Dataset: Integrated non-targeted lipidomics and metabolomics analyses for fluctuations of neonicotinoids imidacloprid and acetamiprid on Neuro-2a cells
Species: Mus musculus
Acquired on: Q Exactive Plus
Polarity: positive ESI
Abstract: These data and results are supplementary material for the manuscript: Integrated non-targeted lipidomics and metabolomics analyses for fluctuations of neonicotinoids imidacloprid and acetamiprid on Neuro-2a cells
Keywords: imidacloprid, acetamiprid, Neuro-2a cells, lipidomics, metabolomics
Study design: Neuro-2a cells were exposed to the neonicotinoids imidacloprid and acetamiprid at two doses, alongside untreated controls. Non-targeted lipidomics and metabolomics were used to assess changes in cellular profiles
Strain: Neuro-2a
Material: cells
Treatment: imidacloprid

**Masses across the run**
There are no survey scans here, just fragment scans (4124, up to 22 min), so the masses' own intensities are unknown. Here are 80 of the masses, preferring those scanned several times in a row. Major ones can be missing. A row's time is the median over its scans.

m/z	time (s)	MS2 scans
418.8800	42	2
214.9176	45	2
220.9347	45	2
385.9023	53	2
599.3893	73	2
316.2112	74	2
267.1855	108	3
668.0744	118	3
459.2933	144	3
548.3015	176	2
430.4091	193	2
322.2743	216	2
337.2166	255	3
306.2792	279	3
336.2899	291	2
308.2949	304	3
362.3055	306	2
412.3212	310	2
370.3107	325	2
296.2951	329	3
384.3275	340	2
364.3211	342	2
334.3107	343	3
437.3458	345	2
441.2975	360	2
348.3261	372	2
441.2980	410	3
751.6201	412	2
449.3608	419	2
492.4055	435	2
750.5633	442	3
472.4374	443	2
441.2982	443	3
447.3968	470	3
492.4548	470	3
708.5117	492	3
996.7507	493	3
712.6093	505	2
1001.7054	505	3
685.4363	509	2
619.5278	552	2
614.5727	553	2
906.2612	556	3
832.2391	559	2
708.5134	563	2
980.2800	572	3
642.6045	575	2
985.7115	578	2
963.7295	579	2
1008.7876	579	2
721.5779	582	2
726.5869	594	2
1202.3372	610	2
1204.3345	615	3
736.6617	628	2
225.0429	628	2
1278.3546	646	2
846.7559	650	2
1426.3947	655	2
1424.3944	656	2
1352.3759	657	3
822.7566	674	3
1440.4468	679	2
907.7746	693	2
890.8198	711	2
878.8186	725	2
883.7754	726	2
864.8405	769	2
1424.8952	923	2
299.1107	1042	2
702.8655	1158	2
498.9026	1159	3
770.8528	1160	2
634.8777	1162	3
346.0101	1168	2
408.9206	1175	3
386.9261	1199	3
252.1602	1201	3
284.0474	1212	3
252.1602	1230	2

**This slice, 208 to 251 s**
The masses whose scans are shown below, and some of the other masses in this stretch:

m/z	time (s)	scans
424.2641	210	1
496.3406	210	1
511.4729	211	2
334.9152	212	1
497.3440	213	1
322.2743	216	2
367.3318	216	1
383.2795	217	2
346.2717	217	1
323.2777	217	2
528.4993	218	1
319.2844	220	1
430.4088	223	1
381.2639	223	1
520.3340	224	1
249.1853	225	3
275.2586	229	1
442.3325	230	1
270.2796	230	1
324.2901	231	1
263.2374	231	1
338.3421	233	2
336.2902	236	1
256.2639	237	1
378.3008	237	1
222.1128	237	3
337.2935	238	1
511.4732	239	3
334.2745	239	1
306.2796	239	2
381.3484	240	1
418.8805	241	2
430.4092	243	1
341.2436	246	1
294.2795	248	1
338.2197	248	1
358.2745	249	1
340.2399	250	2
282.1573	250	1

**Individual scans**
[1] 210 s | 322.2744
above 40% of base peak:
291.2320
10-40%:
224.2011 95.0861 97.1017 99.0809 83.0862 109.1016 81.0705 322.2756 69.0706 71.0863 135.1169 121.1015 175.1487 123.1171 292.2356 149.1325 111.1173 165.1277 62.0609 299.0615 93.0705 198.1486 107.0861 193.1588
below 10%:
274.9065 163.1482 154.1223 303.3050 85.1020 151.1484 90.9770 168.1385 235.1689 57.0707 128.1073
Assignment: C20H36NO2+; most likely C20H35NO2 as [M+H]+. No structure assigned.
Fragment ions:
57.0707 C4H9+
62.0609 C2H8NO+
69.0706 C5H9+
71.0863 C5H11+
81.0705 C6H9+
83.0862 C6H11+
85.1020 C6H13+
93.0705 C7H9+
95.0861 C7H11+
97.1017 C7H13+
99.0809 C6H11O+
107.0861 C8H11+
109.1016 C8H13+
111.1173 C8H15+
121.1015 C9H13+
128.1073 C7H14NO+ loss of C13H22O
135.1169 C10H15+ loss of C10H21NO2
149.1325 C11H17+ loss of C9H19NO2
151.1484 C11H19+ loss of C9H17NO2
163.1482 C12H19+ loss of C8H17NO2
165.1277 C11H17O+ loss of C9H19NO
168.1385 C10H18NO+ loss of C10H18O
175.1487 C13H19+ loss of C7H17NO2
193.1588 C13H21O+ loss of C7H15NO
224.2011 C14H26NO+ loss of C6H10O
291.2320 C19H31O2+ loss of CH5N
322.2756 C20H36NO2+ (precursor)
Structure candidates for C20H35NO2 [M+H]+, most likely first:
CCCCCc1cc(C)c(CCCCCCCCC(=O)NC)o1 (in silico): 0.10
none of these: 0.90

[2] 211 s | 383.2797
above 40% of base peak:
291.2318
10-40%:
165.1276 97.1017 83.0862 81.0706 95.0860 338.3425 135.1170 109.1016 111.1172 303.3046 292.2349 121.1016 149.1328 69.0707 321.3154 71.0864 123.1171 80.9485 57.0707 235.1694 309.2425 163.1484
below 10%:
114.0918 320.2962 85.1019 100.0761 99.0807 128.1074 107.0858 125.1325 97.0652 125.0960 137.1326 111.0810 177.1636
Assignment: C22H39O5+; most likely C22H38O5 as [M+H]+. No structure assigned.
Fragment ions:
57.0707 C4H9+
69.0707 C5H9+
71.0864 C5H11+
81.0706 C6H9+
83.0862 C6H11+
85.1019 C6H13+
95.0860 C7H11+
97.0652 C6H9O+
97.1017 C7H13+
99.0807 C6H11O+
107.0858 C8H11+
109.1016 C8H13+
111.0810 C7H11O+
111.1172 C8H15+
121.1016 C9H13+
125.0960 C8H13O+
125.1325 C9H17+
135.1170 C10H15+
137.1326 C10H17+
149.1328 C11H17+
163.1484 C12H19+
165.1276 C11H17O+
177.1636 C13H21+
235.1694 C15H23O2+ loss of C7H16O3
291.2318 C19H31O2+ loss of C3H8O3
309.2425 C19H33O3+ loss of C3H6O2
Structure candidates for C22H38O5 [M+H]+, most likely first:
CCCCCc1cc(C)c(CCCCCCCCC(=O)OCC(O)CO)o1 (in silico): 0.12
CCCCc1oc(CCCCCCCCC(=O)OCC(O)CO)c(C)c1C (in silico): 0.03
none of these: 0.85

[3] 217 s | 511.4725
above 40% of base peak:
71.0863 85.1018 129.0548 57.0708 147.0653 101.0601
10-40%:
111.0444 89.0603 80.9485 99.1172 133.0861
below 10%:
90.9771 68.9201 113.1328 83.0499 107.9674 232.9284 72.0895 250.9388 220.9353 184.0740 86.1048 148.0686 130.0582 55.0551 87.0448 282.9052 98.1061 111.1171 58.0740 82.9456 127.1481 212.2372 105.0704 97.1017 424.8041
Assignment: Ion formula C32H63O4+; adduct and structure open.
Fragment ions:
57.0708 C4H9+
71.0863 C5H11+
83.0499 C5H7O+
85.1018 C6H13+
99.1172 C7H15+
101.0601 C5H9O2+
111.0444 C6H7O2+
113.1328 C8H17+
129.0548 C6H9O3+
147.0653 C6H11O4+

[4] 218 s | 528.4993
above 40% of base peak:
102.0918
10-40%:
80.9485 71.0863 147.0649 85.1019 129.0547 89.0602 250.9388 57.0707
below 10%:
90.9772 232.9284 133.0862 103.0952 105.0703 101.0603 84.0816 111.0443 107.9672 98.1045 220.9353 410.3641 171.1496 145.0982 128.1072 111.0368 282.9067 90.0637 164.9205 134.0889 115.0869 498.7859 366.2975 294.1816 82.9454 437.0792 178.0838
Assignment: Ion formula C32H66NO4+; adduct and structure open. Another ion of the same compound would help confirm this.
Fragment ions:
57.0707 C4H9+
71.0863 C5H11+
85.1019 C6H13+
101.0603 C5H9O2+
105.0703 C8H9+
129.0547 C6H9O3+
147.0649 C6H11O4+

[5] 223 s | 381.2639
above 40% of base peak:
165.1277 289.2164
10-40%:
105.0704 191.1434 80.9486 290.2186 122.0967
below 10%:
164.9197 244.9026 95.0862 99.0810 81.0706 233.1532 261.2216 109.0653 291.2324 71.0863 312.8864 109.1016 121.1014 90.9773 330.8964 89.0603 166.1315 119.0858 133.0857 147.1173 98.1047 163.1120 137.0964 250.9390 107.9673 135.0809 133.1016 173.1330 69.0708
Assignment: Ion formula C22H37O5+; adduct and structure open.
Fragment ions:
71.0863 C5H11+
81.0706 C6H9+
95.0862 C7H11+
99.0810 C6H11O+
105.0704 C8H9+
109.0653 C7H9O+
109.1016 C8H13+
119.0858 C9H11+
121.1014 C9H13+
165.1277 C11H17O+
191.1434 C13H19O+ loss of C9H18O4
261.2216 C18H29O+ loss of C4H8O4
289.2164 C19H29O2+ loss of C3H8O3
291.2324 C19H31O2+ loss of C3H6O3

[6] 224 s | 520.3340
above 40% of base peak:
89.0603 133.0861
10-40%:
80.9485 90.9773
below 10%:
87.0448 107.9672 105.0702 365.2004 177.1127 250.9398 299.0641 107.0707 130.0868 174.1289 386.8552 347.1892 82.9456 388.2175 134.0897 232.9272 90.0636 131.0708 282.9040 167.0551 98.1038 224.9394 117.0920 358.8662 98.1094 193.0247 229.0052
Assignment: undecaethylene glycol, OCCOCCOCCOCCOCCOCCOCCOCCOCCOCCOCCO or a close isomer (C22H46O12, [M+NH4]+).
Fragment ions:
87.0448 C4H7O2+
89.0603 C4H9O2+
105.0702 C8H9+
107.0707 C4H11O3+
133.0861 C6H13O3+
177.1127 C8H17O4+
Structure candidates for C22H46O12 [M+NH4]+, most likely first:
undecaethylene glycol, OCCOCCOCCOCCOCCOCCOCCOCCOCCOCCOCCO: 0.41
none of these: 0.59

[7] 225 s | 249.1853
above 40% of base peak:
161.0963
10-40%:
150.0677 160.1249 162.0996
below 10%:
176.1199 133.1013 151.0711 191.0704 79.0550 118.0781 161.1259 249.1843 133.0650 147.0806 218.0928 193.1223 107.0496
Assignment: Ion formula C16H25O2+; adduct and structure open.
Fragment ions:
150.0677 C9H10O2+•
160.1249 C12H16+•
161.0963 C11H13O+ loss of C5H12O
249.1843 C16H25O2+ (precursor)

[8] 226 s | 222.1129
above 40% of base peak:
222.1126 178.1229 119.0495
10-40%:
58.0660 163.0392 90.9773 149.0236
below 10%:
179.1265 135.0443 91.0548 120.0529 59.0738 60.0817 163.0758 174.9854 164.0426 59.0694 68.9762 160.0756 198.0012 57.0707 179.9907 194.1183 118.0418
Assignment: Ion formula C12H16NO3+; adduct and structure open.
Fragment ions:
58.0660 C3H8N+ loss of C9H8O3
91.0548 C7H7+ loss of C5H9NO3
119.0495 C8H7O+ loss of C4H9NO2
135.0443 C8H7O2+ loss of C4H9NO
149.0236 C8H5O3+ loss of C4H11N
163.0392 C9H7O3+ loss of C3H9N
178.1229 C11H16NO+ loss of CO2
222.1126 C12H16NO3+ (precursor)
Structure candidates for C12H16NO3 [M]+, most likely first:
C[N+](C)(C)CC(=O)c1ccc(C(=O)O)cc1 (in silico): 0.09
C[N+](C)(C)C(C(=O)O)C(=O)c1ccccc1 (in silico): 0.07
none of these: 0.84

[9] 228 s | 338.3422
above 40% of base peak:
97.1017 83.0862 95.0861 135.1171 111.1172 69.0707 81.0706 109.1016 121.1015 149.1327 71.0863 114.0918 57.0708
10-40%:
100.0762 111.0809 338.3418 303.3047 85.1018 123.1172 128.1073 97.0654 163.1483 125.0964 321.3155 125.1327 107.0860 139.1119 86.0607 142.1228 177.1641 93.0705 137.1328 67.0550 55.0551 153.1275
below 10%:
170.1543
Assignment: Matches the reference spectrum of FA 22:1 amide: C22H43NO, ion [M+H]+.
Fragment ions:
57.0708 C4H9+
67.0550 C5H7+
69.0707 C5H9+
71.0863 C5H11+
81.0706 C6H9+
83.0862 C6H11+
85.1018 C6H13+
86.0607 C4H8NO+
93.0705 C7H9+
95.0861 C7H11+
97.0654 C6H9O+
97.1017 C7H13+
100.0762 C5H10NO+
107.0860 C8H11+
109.1016 C8H13+
111.0809 C7H11O+
111.1172 C8H15+
114.0918 C6H12NO+
121.1015 C9H13+
125.0964 C8H13O+
125.1327 C9H17+
128.1073 C7H14NO+
135.1171 C10H15+
137.1328 C10H17+
139.1119 C9H15O+ loss of C13H29N
142.1228 C8H16NO+ loss of C14H28
149.1327 C11H17+
153.1275 C10H17O+ loss of C12H27N
163.1483 C12H19+
170.1543 C10H20NO+ loss of C12H24
177.1641 C13H21+
303.3047 C22H39+ loss of H2O + NH3
321.3155 C22H41O+ loss of NH3
338.3418 C22H44NO+ (precursor)

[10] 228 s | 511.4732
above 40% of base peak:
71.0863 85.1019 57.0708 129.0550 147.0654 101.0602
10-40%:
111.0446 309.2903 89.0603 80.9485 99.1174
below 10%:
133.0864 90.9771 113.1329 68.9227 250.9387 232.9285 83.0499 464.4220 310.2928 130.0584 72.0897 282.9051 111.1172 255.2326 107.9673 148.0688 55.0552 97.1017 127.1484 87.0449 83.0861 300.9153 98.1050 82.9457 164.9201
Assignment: Ion formula C32H63O4+; adduct and structure open.
Fragment ions:
57.0708 C4H9+
71.0863 C5H11+
83.0499 C5H7O+
85.1019 C6H13+
99.1174 C7H15+
101.0602 C5H9O2+
111.0446 C6H7O2+
113.1329 C8H17+
129.0550 C6H9O3+
147.0654 C6H11O4+

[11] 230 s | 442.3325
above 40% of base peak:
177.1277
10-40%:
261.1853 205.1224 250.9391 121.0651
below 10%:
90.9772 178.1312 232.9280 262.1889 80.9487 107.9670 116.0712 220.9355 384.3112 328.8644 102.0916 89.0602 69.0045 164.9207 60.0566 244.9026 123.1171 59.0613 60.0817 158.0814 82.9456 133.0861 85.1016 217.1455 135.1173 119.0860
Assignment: C28H44NO3+; most likely C28H40O3 as [M+NH4]+. No structure assigned.
Fragment ions:
121.0651 C8H9O+
177.1277 C12H17O+
205.1224 C13H17O2+
261.1853 C17H25O2+ loss of C11H19NO

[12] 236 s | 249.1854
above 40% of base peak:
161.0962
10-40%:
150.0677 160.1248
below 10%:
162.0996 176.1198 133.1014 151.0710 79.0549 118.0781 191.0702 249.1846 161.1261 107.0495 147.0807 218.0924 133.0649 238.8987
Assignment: Ion formula C16H25O2+; adduct and structure open.
Fragment ions:
133.1014 C10H13+ loss of C6H12O2
150.0677 C9H10O2+•
160.1248 C12H16+•
161.0962 C11H13O+ loss of C5H12O
249.1846 C16H25O2+ (precursor)

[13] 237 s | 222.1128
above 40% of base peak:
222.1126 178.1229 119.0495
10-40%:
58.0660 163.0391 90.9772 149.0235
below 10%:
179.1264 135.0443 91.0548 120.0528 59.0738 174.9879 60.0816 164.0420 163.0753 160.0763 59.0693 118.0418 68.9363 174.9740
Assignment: Ion formula C12H16NO3+; adduct and structure open.
Fragment ions:
58.0660 C3H8N+ loss of C9H8O3
91.0548 C7H7+ loss of C5H9NO3
119.0495 C8H7O+ loss of C4H9NO2
135.0443 C8H7O2+ loss of C4H9NO
149.0235 C8H5O3+ loss of C4H11N
163.0391 C9H7O3+ loss of C3H9N
178.1229 C11H16NO+ loss of CO2
222.1126 C12H16NO3+ (precursor)
Structure candidates for C12H16NO3 [M]+, most likely first:
C[N+](C)(C)CC(=O)c1ccc(C(=O)O)cc1 (in silico): 0.09
C[N+](C)(C)C(C(=O)O)C(=O)c1ccccc1 (in silico): 0.07
none of these: 0.84

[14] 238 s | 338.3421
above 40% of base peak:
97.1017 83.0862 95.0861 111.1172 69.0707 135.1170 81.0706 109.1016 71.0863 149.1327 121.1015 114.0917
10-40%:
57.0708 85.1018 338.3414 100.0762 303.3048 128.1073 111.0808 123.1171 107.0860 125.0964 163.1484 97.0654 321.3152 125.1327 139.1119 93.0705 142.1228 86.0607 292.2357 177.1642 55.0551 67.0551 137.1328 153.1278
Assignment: Ion formula C22H44NO+; adduct and structure open.
Fragment ions:
55.0551 C4H7+
57.0708 C4H9+
67.0551 C5H7+
69.0707 C5H9+
71.0863 C5H11+
81.0706 C6H9+
83.0862 C6H11+
85.1018 C6H13+
86.0607 C4H8NO+
93.0705 C7H9+
95.0861 C7H11+
97.0654 C6H9O+
97.1017 C7H13+
100.0762 C5H10NO+
107.0860 C8H11+
109.1016 C8H13+
111.0808 C7H11O+
111.1172 C8H15+
114.0917 C6H12NO+
121.1015 C9H13+
125.0964 C8H13O+
125.1327 C9H17+
128.1073 C7H14NO+
135.1170 C10H15+
137.1328 C10H17+
139.1119 C9H15O+ loss of C13H29N
142.1228 C8H16NO+ loss of C14H28
149.1327 C11H17+
153.1278 C10H17O+ loss of C12H27N
163.1484 C12H19+
177.1642 C13H21+
303.3048 C22H39+ loss of H2O + NH3
321.3152 C22H41O+ loss of NH3
338.3414 C22H44NO+ (precursor)

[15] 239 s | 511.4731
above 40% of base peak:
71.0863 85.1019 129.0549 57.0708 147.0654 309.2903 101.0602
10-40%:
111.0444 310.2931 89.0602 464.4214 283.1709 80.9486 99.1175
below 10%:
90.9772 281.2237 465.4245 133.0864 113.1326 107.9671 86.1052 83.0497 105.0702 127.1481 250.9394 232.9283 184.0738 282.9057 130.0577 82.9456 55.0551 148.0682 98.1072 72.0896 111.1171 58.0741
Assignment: Ion formula C32H63O4+; adduct and structure open.
Fragment ions:
57.0708 C4H9+
71.0863 C5H11+
83.0497 C5H7O+
85.1019 C6H13+
99.1175 C7H15+
101.0602 C5H9O2+
111.0444 C6H7O2+
113.1326 C8H17+
129.0549 C6H9O3+
147.0654 C6H11O4+

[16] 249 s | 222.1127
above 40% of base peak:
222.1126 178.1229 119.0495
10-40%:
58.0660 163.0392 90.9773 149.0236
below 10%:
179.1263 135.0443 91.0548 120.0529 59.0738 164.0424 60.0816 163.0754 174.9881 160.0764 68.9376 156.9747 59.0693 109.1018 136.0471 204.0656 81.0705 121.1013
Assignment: Ion formula C12H16NO3+; adduct and structure open.
Fragment ions:
58.0660 C3H8N+ loss of C9H8O3
91.0548 C7H7+ loss of C5H9NO3
119.0495 C8H7O+ loss of C4H9NO2
135.0443 C8H7O2+ loss of C4H9NO
149.0236 C8H5O3+ loss of C4H11N
163.0392 C9H7O3+ loss of C3H9N
178.1229 C11H16NO+ loss of CO2
222.1126 C12H16NO3+ (precursor)
Structure candidates for C12H16NO3 [M]+, most likely first:
C[N+](C)(C)CC(=O)c1ccc(C(=O)O)cc1 (in silico): 0.09
C[N+](C)(C)C(C(=O)O)C(=O)c1ccccc1 (in silico): 0.07
none of these: 0.84

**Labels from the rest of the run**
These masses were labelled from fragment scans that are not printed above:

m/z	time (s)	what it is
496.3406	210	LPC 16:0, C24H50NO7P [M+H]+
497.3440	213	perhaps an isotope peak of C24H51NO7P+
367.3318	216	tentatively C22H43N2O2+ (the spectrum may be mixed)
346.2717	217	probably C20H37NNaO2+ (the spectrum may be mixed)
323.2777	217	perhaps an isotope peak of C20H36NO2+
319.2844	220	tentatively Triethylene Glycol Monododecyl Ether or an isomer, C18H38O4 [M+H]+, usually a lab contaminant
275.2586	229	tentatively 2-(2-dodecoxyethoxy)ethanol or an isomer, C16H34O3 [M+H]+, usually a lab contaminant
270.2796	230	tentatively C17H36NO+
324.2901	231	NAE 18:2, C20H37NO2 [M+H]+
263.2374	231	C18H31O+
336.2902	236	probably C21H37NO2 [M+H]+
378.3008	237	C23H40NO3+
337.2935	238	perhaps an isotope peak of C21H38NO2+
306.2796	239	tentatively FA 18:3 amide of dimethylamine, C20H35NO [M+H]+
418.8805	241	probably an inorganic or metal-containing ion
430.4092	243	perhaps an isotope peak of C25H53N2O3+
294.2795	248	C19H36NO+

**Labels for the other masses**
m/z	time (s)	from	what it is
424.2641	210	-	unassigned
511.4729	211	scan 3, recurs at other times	C32H63O4+ (perhaps background, or a peak's tail)
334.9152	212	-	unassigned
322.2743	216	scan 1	probably C20H35NO2 [M+H]+
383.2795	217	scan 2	probably C22H38O5 [M+H]+
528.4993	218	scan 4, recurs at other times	probably C32H66NO4+ (perhaps background, or a peak's tail)
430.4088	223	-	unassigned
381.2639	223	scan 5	C22H37O5+
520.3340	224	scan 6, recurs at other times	undecaethylene glycol or an isomer, C22H46O12 [M+NH4]+, usually a lab contaminant (perhaps background, or a peak's tail)
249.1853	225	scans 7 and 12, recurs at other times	C16H25O2+ (perhaps background, or a peak's tail)
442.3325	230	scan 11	probably C28H40O3 [M+NH4]+
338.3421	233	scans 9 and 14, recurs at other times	putatively FA 22:1 amide, C22H43NO [M+H]+, usually a lab contaminant (perhaps background, or a peak's tail)
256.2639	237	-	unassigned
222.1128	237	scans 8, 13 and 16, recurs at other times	C12H16NO3+ (perhaps background, or a peak's tail)
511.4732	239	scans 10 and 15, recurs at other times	C32H63O4+ (perhaps background, or a peak's tail)
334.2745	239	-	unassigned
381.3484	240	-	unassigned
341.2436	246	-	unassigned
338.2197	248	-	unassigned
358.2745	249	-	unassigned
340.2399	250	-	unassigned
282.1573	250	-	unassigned